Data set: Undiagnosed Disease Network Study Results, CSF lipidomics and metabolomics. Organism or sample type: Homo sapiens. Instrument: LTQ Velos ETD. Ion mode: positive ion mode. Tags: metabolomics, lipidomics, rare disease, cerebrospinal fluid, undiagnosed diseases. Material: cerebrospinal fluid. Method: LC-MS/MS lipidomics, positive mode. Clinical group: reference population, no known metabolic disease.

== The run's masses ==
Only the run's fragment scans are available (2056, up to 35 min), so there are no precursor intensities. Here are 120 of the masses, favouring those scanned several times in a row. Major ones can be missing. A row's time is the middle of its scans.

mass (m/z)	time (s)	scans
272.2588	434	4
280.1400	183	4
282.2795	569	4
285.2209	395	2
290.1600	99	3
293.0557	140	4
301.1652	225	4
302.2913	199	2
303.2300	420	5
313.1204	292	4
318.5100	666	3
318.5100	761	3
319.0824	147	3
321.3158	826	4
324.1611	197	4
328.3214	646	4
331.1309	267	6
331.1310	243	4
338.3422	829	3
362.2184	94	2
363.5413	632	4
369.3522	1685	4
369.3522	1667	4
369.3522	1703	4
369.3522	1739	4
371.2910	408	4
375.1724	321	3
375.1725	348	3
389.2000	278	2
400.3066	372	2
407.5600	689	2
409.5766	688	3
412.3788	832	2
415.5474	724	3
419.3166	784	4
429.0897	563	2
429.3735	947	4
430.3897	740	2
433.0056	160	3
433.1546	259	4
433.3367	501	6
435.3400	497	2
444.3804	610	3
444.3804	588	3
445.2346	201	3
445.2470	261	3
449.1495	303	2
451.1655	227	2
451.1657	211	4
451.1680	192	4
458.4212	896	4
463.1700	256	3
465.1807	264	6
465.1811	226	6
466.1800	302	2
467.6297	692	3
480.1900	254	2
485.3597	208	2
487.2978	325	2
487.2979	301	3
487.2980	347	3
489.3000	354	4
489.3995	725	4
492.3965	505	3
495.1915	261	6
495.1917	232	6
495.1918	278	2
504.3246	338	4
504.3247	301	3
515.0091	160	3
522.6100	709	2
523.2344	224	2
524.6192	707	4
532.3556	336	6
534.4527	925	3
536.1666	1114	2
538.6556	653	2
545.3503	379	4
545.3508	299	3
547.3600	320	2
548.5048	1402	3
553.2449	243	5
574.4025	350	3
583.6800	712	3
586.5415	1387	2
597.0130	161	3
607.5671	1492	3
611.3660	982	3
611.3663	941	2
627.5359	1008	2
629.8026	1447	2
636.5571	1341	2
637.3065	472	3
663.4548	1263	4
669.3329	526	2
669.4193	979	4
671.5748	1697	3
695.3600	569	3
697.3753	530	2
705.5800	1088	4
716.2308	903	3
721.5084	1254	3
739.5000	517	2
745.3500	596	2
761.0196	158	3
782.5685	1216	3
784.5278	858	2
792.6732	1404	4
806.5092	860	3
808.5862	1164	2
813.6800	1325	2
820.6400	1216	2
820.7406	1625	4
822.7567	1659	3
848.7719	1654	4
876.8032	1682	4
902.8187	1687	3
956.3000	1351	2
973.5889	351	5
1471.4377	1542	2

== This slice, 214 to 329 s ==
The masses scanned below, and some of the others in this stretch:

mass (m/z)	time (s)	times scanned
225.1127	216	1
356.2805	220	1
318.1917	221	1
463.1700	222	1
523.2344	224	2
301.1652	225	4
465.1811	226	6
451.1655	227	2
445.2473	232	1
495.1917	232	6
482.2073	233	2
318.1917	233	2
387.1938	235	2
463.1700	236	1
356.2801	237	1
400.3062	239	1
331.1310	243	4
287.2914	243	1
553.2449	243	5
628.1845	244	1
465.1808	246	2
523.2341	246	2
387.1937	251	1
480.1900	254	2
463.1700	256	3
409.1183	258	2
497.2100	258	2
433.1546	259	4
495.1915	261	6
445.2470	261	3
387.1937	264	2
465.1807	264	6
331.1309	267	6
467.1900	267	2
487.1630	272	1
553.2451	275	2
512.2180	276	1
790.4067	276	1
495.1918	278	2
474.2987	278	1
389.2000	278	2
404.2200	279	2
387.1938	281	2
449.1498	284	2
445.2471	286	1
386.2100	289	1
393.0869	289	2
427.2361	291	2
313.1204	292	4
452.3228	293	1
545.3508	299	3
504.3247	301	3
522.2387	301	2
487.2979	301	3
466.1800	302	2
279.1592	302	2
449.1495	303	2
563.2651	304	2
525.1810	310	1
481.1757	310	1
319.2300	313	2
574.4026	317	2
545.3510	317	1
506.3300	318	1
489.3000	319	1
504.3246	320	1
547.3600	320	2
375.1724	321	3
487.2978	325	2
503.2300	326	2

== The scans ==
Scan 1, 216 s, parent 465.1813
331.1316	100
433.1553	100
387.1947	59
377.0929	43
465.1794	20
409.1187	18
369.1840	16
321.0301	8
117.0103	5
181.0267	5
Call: Losses from the precursor: CH4O to 433.1553, C4H8 to 409.1187. Ranked ion formulas (unconfirmed): C20H35O8P2+ 0.73. Top candidate: [M+H]+ of C20H34O8P2. Assuming C20H35O8P2+: peaks explained: 433.1553 C19H31O7P2+, 409.1187 C16H27O8P2+, 377.0929 C15H23O7P2+, 369.1840 C19H30O5P+, 321.0301 C11H15O7P2+, 181.0267 C5H10O5P+. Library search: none.

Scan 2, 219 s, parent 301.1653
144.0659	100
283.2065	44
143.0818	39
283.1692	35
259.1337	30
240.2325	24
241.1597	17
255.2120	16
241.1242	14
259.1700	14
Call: Best ion formula, uncertain: C15H25O6+. Another ion of the same compound would help confirm this.

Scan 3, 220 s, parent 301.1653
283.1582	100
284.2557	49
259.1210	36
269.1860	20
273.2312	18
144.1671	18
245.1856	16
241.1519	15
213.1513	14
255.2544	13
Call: Best ion formula, uncertain: C15H25O6+. Another ion of the same compound would help confirm this.

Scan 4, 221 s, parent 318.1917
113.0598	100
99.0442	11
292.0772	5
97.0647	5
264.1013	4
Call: Best ion formula, uncertain: C15H28NO6+.
Annotated peaks:
  113.0598 C6H9O2+
  99.0442 C5H7O2+
  97.0647 C6H9O+

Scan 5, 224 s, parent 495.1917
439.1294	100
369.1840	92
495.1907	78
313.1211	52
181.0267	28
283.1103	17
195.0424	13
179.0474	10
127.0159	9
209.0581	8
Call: Losses from the precursor: C4H8 to 439.1294. Ranked ion formulas (unconfirmed): C21H37O9P2+ 0.85. Top candidate: [M+H]+ of C21H36O9P2. Assuming C21H37O9P2+: fragment formulas: 439.1294 C17H29O9P2+, 369.1840 C19H30O5P+, 313.1211 C15H22O5P+, 283.1103 C14H20O4P+, 209.0581 C7H14O5P+, 195.0424 C6H12O5P+, 181.0267 C5H10O5P+, 179.0474 C6H12O4P+, 127.0159 C2H8O4P+. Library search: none.

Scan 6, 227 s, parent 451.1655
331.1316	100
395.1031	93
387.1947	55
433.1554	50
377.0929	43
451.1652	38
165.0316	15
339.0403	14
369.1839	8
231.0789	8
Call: Losses from the precursor: H2O to 433.1554, C4H8 to 395.1031. Ranked ion formulas (unconfirmed): C19H33O8P2+ 0.73. Top candidate: [M+H]+ of C19H32O8P2. Assuming C19H33O8P2+: fragments: 433.1554 C19H31O7P2+, 395.1031 C15H25O8P2+, 377.0929 C15H23O7P2+, 369.1839 C19H30O5P+, 339.0403 C11H17O8P2+, 231.0789 C10H16O4P+, 165.0316 C5H10O4P+. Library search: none.

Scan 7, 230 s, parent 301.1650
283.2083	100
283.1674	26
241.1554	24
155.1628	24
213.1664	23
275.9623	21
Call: Best ion formula, uncertain: C15H25O6+. Another ion of the same compound would help confirm this.

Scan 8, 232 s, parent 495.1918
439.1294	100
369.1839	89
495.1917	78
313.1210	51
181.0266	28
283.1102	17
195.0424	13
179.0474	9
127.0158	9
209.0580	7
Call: Losses from the precursor: C4H8 to 439.1294. Ranked ion formulas (unconfirmed): C21H37O9P2+ 0.87. Top candidate: [M+H]+ of C21H36O9P2. Assuming C21H37O9P2+: peaks explained: 439.1294 C17H29O9P2+, 369.1839 C19H30O5P+, 313.1210 C15H22O5P+, 283.1102 C14H20O4P+, 209.0580 C7H14O5P+, 195.0424 C6H12O5P+, 181.0266 C5H10O5P+, 179.0474 C6H12O4P+, 127.0158 C2H8O4P+. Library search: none.

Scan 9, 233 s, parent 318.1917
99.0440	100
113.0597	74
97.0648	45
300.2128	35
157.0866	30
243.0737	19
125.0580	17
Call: Ion C15H28NO6+, likely [M+NH4]+ of C15H24O6; structure open.
Annotated peaks:
  157.0866 C8H13O3+
  113.0597 C6H9O2+
  99.0440 C5H7O2+
  97.0648 C6H9O+

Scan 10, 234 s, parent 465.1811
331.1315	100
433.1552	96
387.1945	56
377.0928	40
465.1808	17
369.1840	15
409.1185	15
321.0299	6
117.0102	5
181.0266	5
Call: Losses from the precursor: CH4O to 433.1552, C4H8 to 409.1185. Ranked ion formulas (unconfirmed): C20H35O8P2+ 0.80. Top candidate: [M+H]+ of C20H34O8P2. Assuming C20H35O8P2+: peaks explained: 433.1552 C19H31O7P2+, 409.1185 C16H27O8P2+, 377.0928 C15H23O7P2+, 369.1840 C19H30O5P+, 321.0299 C11H15O7P2+, 181.0266 C5H10O5P+. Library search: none.

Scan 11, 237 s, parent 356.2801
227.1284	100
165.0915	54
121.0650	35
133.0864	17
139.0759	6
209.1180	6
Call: Ion formula C20H38NO4+; adduct and structure open. Likely class: Benzene and substituted derivatives.
Annotated peaks:
  227.1284 C12H19O4+
  165.0915 C10H13O2+
  139.0759 C8H11O2+
  121.0650 C8H9O+

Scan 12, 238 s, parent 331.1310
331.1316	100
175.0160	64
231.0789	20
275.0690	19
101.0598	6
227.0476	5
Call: Best ion formula, uncertain: C15H24O6P+.
Annotated peaks:
  331.1316 C15H24O6P+ (precursor)
  275.0690 C11H16O6P+
  231.0789 C10H16O4P+
  227.0476 C10H12O4P+
  175.0160 C6H8O4P+
  101.0598 C5H9O2+
Chance of each structure for C15H23O6P [M+H]+:
  CCCCOP(=O)(OCC1(CO)COC1)Oc1ccccc1 (in silico) 0.15
  none of these 0.85

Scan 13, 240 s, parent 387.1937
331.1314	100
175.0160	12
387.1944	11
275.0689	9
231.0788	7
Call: Losses from the precursor: C4H8 to 331.1314. Ranked ion formulas (unconfirmed): C19H32O6P+ 0.62; C24H28NaO3+ 0.10. Top candidate: [M+H]+ of C19H31O6P. Assuming C19H32O6P+: fragment formulas: 331.1314 C15H24O6P+, 275.0689 C11H16O6P+, 231.0788 C10H16O4P+, 175.0160 C6H8O4P+. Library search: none.

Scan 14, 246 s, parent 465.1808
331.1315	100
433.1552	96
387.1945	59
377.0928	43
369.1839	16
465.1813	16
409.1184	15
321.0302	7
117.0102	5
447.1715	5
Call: Losses from the precursor: CH4O to 433.1552, C4H8 to 409.1184. Ranked ion formulas (unconfirmed): C20H35O8P2+ 0.80. Top candidate: [M+H]+ of C20H34O8P2. Assuming C20H35O8P2+: assigned ions: 447.1715 C20H33O7P2+, 433.1552 C19H31O7P2+, 409.1184 C16H27O8P2+, 377.0928 C15H23O7P2+, 369.1839 C19H30O5P+, 321.0302 C11H15O7P2+. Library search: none.

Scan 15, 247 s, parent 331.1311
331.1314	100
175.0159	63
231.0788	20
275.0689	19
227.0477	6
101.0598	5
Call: Best ion formula, uncertain: C15H24O6P+.
Annotated peaks:
  331.1314 C15H24O6P+ (precursor)
  275.0689 C11H16O6P+
  231.0788 C10H16O4P+
  227.0477 C10H12O4P+
  175.0159 C6H8O4P+
  101.0598 C5H9O2+
Chance of each structure for C15H23O6P [M+H]+:
  CCCCOP(=O)(OCC1(CO)COC1)Oc1ccccc1 (in silico) 0.15
  none of these 0.85

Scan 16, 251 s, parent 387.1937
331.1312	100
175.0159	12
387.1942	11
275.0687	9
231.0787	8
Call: Losses from the precursor: C4H8 to 331.1312. Ranked ion formulas (unconfirmed): C19H32O6P+ 0.61; C24H28NaO3+ 0.10. Top candidate: [M+H]+ of C19H31O6P. Assuming C19H32O6P+: fragment formulas: 331.1312 C15H24O6P+, 275.0687 C11H16O6P+, 231.0787 C10H16O4P+, 175.0159 C6H8O4P+. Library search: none.

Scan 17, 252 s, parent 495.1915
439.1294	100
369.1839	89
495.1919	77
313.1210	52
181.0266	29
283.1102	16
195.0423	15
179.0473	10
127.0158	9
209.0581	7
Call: Losses from the precursor: C4H8 to 439.1294. Ranked ion formulas (unconfirmed): C21H37O9P2+ 0.85. Top candidate: [M+H]+ of C21H36O9P2. Assuming C21H37O9P2+: fragments: 439.1294 C17H29O9P2+, 369.1839 C19H30O5P+, 313.1210 C15H22O5P+, 283.1102 C14H20O4P+, 209.0581 C7H14O5P+, 195.0423 C6H12O5P+, 181.0266 C5H10O5P+, 179.0473 C6H12O4P+, 127.0158 C2H8O4P+. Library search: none.

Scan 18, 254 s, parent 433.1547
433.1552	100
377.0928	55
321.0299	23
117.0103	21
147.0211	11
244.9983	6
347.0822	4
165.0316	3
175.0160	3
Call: Best ion formula, uncertain: C19H31O7P2+.
Annotated peaks:
  433.1552 C19H31O7P2+ (precursor)
  377.0928 C15H23O7P2+
  347.0822 C14H21O6P2+
  321.0299 C11H15O7P2+
  244.9983 C5H11O7P2+
  175.0160 C6H8O4P+
  165.0316 C5H10O4P+
  147.0211 C5H8O3P+
Chance of each structure for C19H30O7P2 [M+H]+:
  CC(C)(C)c1ccc(OP2(=O)OCC3(COP(=O)(O)C3)CO2)c(C(C)(C)C)c1 (in silico) 0.16
  none of these 0.84

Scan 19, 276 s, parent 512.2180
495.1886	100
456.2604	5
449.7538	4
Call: Best ion formula, uncertain: C25H31ClN7O3+.

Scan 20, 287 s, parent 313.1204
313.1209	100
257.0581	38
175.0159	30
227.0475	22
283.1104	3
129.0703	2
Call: Losses from the precursor: C4H8 to 257.0581. Ranked ion formulas (unconfirmed): C15H22O5P+ 0.61; C20H18NaO2+ 0.18. Top candidate: [M+H]+ of C15H21O5P. Assuming C15H22O5P+: fragment formulas: 283.1104 C14H20O4P+, 257.0581 C11H14O5P+, 227.0475 C10H12O4P+, 175.0159 C6H8O4P+, 129.0703 C10H9+. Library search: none.

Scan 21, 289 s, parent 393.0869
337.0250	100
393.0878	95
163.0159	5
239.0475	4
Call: Losses from the precursor: C4H8 to 337.0250. Ranked ion formulas (unconfirmed): C15H23O8P2+ 0.52; C20H19NaO5P+ 0.16. Top candidate: [M+H]+ of C15H22O8P2. Assuming C15H23O8P2+: fragments: 337.0250 C11H15O8P2+, 239.0475 C11H12O4P+, 163.0159 C5H8O4P+. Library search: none.

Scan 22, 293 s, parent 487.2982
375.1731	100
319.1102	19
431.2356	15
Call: [M+H]+ of C29H43O4P; best candidate, uncertain: CC(C)(C)c1cc2c(c(C(C)(C)C)c1)OP(=O)(O)Oc1c(cc(C(C)(C)C)cc1C(C)(C)C)C2. Likely class: Organic phosphoric acids and derivatives.
Annotated peaks:
  431.2356 C25H36O4P+
  375.1731 C21H28O4P+
  319.1102 C17H20O4P+
Chance of each structure for C29H43O4P [M+H]+:
  CC(C)(C)c1cc2c(c(C(C)(C)C)c1)OP(=O)(O)Oc1c(cc(C(C)(C)C)cc1C(C)(C)C)C2 0.54
  CC(C)(C)c1ccc2c(C(C)(C)C)c1Cc1c(C(C)(C)C)ccc(c1C(C)(C)C)OP(=O)(O)O2 0.04
  COP1(=O)Oc2c(cc(C(C)(C)C)cc2C(C)(C)C)-c2cc(C(C)(C)C)cc(C(C)(C)C)c2O1 0.04
  CC(C)(C)c1cc2c(c(C(C)(C)C)c1)Cc1c(cc(C(C)(C)C)cc1C(C)(C)C)OP(=O)(O)O2 0.04
  none of these 0.34

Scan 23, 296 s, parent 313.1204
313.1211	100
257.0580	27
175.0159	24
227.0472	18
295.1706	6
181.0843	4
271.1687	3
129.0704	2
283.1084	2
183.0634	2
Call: Losses from the precursor: C4H8 to 257.0580. Ranked ion formulas (unconfirmed): C15H22O5P+ 0.59. Top candidate: [M+H]+ of C15H21O5P. Assuming C15H22O5P+: fragments: 257.0580 C11H14O5P+, 227.0472 C10H12O4P+, 175.0159 C6H8O4P+, 129.0704 C10H9+. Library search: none.

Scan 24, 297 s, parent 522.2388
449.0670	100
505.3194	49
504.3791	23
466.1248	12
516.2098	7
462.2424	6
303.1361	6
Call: Best ion formula, uncertain: C32H32N3O4+. This scan alone may not settle the call. Much of the strong signal is not assigned to this ion.

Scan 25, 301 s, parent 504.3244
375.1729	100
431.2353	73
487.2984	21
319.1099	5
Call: Appears at about the same time as scan 22, and together they fit one molecule, C29H43O4P, as [M+H]+ there and [M+NH4]+ here. The ion is then C29H47NO4P+.
Annotated peaks:
  487.2984 C29H44O4P+
  431.2353 C25H36O4P+
  375.1729 C21H28O4P+
  319.1099 C17H20O4P+
Chance of each structure for C29H43O4P [M+NH4]+:
  CC(C)(C)c1cc2c(c(C(C)(C)C)c1)OP(=O)(O)Oc1c(cc(C(C)(C)C)cc1C(C)(C)C)C2 0.47
  none of these 0.53

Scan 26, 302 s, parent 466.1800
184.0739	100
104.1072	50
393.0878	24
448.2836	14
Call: Fragments with one fitting formula: 104.1072 C5H14NO+. Ranked ion formulas (unconfirmed): C19H29N3NaO9+ 0.09. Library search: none.

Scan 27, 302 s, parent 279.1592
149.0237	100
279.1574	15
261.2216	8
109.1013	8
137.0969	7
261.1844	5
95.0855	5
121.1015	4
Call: Ion C16H23O4+, likely [M+H]+ of C16H22O4; structure open. Likely class: Benzene and substituted derivatives.
Annotated peaks:
  279.1574 C16H23O4+ (precursor)
  149.0237 C8H5O3+
  137.0969 C9H13O+
  121.1015 C9H13+
  109.1013 C8H13+
  95.0855 C7H11+

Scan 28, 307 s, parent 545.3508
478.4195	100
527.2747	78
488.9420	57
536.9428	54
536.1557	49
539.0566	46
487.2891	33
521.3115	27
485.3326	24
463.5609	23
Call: Best ion formula, uncertain: C31H50N2O4P+. Another ion of the same compound would help confirm this. Much of the strong signal is not assigned to this ion.

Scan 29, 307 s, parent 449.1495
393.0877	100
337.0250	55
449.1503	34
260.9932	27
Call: Losses from the precursor: C4H8 to 393.0877. Ranked ion formulas (unconfirmed): C20H25N4O6S+ 0.65; C24H27NaO5P+ 0.12. Top candidate: [M+H]+ of C20H24N4O6S. Assuming C20H25N4O6S+: fragment formulas: 393.0877 C16H17N4O6S+, 337.0250 C12H9N4O6S+, 260.9932 C6H5N4O6S+. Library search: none.

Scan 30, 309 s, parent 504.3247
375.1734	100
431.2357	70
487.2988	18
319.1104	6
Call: This mass peaks at the same time as that of scan 22, and together they fit one molecule, C29H43O4P, as [M+H]+ there and [M+NH4]+ here. So this ion is probably C29H47NO4P+.
Annotated peaks:
  487.2988 C29H44O4P+
  431.2357 C25H36O4P+
  375.1734 C21H28O4P+
  319.1104 C17H20O4P+
Chance of each structure for C29H43O4P [M+NH4]+:
  CC(C)(C)c1cc2c(c(C(C)(C)C)c1)OP(=O)(O)Oc1c(cc(C(C)(C)C)cc1C(C)(C)C)C2 0.47
  none of these 0.53

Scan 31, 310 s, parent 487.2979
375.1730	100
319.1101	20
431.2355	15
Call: [M+H]+ of C29H43O4P; best candidate, uncertain: CC(C)(C)c1cc2c(c(C(C)(C)C)c1)OP(=O)(O)Oc1c(cc(C(C)(C)C)cc1C(C)(C)C)C2. Likely class: Organic phosphoric acids and derivatives.
Annotated peaks:
  431.2355 C25H36O4P+
  375.1730 C21H28O4P+
  319.1101 C17H20O4P+
Chance of each structure for C29H43O4P [M+H]+:
  CC(C)(C)c1cc2c(c(C(C)(C)C)c1)OP(=O)(O)Oc1c(cc(C(C)(C)C)cc1C(C)(C)C)C2 0.54
  CC(C)(C)c1ccc2c(C(C)(C)C)c1Cc1c(C(C)(C)C)ccc(c1C(C)(C)C)OP(=O)(O)O2 0.04
  COP1(=O)Oc2c(cc(C(C)(C)C)cc2C(C)(C)C)-c2cc(C(C)(C)C)cc(C(C)(C)C)c2O1 0.04
  CC(C)(C)c1cc2c(c(C(C)(C)C)c1)Cc1c(cc(C(C)(C)C)cc1C(C)(C)C)OP(=O)(O)O2 0.04
  none of these 0.34

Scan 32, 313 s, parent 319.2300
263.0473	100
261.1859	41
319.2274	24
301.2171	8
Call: Best ion formula, uncertain: C20H31O3+.

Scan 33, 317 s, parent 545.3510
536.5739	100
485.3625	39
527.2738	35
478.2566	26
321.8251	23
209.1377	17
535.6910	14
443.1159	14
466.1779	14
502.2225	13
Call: Best ion formula, uncertain: C31H50N2O4P+. Another ion of the same compound would help confirm this. Much of the strong signal is not assigned to this ion.

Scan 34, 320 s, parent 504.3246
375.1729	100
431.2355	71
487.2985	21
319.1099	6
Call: Best ion formula, uncertain: C29H47NO4P+.
Annotated peaks:
  487.2985 C29H44O4P+
  431.2355 C25H36O4P+
  375.1729 C21H28O4P+
  319.1099 C17H20O4P+
Chance of each structure for C29H43O4P [M+NH4]+:
  CC(C)(C)c1cc2c(c(C(C)(C)C)c1)OP(=O)(O)Oc1c(cc(C(C)(C)C)cc1C(C)(C)C)C2 0.47
  none of these 0.53

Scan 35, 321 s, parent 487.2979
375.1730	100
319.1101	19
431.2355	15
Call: [M+H]+ of C29H43O4P; best candidate, uncertain: CC(C)(C)c1cc2c(c(C(C)(C)C)c1)OP(=O)(O)Oc1c(cc(C(C)(C)C)cc1C(C)(C)C)C2. Likely class: Organic phosphoric acids and derivatives.
Annotated peaks:
  431.2355 C25H36O4P+
  375.1730 C21H28O4P+
  319.1101 C17H20O4P+
Chance of each structure for C29H43O4P [M+H]+:
  CC(C)(C)c1cc2c(c(C(C)(C)C)c1)OP(=O)(O)Oc1c(cc(C(C)(C)C)cc1C(C)(C)C)C2 0.54
  CC(C)(C)c1ccc2c(C(C)(C)C)c1Cc1c(C(C)(C)C)ccc(c1C(C)(C)C)OP(=O)(O)O2 0.04
  COP1(=O)Oc2c(cc(C(C)(C)C)cc2C(C)(C)C)-c2cc(C(C)(C)C)cc(C(C)(C)C)c2O1 0.04
  CC(C)(C)c1cc2c(c(C(C)(C)C)c1)Cc1c(cc(C(C)(C)C)cc1C(C)(C)C)OP(=O)(O)O2 0.04
  none of these 0.34

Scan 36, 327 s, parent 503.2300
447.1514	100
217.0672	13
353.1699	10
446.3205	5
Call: Best ion formula, uncertain: C28H31N4O5+. This scan alone may not settle the call.

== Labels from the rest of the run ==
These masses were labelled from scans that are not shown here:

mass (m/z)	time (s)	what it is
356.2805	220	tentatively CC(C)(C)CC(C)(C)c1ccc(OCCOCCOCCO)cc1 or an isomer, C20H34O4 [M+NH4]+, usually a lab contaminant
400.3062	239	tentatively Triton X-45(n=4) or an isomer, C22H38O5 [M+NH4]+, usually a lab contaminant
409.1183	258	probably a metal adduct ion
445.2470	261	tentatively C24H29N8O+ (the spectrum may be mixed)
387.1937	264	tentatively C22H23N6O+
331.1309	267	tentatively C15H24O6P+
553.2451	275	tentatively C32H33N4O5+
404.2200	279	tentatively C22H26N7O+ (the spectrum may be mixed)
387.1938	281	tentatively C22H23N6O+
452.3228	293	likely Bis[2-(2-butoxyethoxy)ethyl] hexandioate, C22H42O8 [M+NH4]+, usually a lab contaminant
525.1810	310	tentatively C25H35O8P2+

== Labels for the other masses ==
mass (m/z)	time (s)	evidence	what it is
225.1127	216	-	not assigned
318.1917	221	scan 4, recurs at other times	tentatively C15H28NO6+ (perhaps background, or a peak's tail)
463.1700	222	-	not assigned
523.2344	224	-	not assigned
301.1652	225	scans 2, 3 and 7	tentatively C15H25O6+
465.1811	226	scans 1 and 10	not assigned
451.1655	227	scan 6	not assigned
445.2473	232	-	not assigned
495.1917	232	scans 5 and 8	not assigned
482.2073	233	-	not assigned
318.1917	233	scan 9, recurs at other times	probably C15H24O6 [M+NH4]+ (perhaps background, or a peak's tail)
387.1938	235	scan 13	not assigned
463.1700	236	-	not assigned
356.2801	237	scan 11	C20H38NO4+
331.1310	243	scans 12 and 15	tentatively C15H24O6P+
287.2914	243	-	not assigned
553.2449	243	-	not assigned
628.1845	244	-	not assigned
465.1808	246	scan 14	not assigned
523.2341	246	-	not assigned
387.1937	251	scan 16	not assigned
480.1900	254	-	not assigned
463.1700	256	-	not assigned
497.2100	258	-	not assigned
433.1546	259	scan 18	tentatively C19H31O7P2+
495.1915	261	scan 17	not assigned
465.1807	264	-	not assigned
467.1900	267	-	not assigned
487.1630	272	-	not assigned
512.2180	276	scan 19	tentatively C25H31ClN7O3+
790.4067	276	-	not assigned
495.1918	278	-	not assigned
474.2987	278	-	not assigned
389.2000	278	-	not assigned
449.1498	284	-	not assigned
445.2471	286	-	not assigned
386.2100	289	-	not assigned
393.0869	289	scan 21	not assigned
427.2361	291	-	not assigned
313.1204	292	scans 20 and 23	not assigned
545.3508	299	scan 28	tentatively C31H50N2O4P+ (the spectrum may be mixed)
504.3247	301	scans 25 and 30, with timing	probably [M+NH4]+ of the molecule that gives 487.2979 (C29H43O4P), usually a lab contaminant
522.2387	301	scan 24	tentatively C32H32N3O4+ (the spectrum may be mixed)
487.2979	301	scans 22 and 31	tentatively CC(C)(C)c1cc2c(c(C(C)(C)C)c1)OP(=O)(O)Oc1c(cc(C(C)(C)C)cc1C(C)(C)C)C2, C29H43O4P [M+H]+, usually a lab contaminant
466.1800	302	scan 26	not assigned
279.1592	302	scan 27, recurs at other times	probably C16H22O4 [M+H]+ (perhaps background, or a peak's tail)
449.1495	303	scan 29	not assigned
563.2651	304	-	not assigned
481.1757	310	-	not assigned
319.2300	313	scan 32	tentatively C20H31O3+
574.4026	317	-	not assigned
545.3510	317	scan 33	tentatively C31H50N2O4P+ (the spectrum may be mixed)
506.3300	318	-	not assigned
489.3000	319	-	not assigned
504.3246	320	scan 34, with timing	probably [M+NH4]+ of the molecule that gives 487.2978 (C29H43O4P), usually a lab contaminant
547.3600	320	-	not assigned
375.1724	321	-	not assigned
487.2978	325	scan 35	tentatively CC(C)(C)c1cc2c(c(C(C)(C)C)c1)OP(=O)(O)Oc1c(cc(C(C)(C)C)cc1C(C)(C)C)C2, C29H43O4P [M+H]+, usually a lab contaminant
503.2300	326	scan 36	tentatively C28H31N4O5+

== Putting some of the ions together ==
- At 301 s, 2 masses probably come from one molecule, tentatively CC(C)(C)c1cc2c(c(C(C)(C)C)c1)OP(=O)(O)Oc1c(cc(C(C)(C)C)cc1C(C)(C)C)C2 (C29H43O4P), usually a lab contaminant: 487.2979 [M+H]+ and 504.3247 [M+NH4]+.
- At 325 s, 2 masses probably come from one molecule, tentatively CC(C)(C)c1cc2c(c(C(C)(C)C)c1)OP(=O)(O)Oc1c(cc(C(C)(C)C)cc1C(C)(C)C)C2 (C29H43O4P), usually a lab contaminant: 487.2978 [M+H]+ and 504.3246 [M+NH4]+.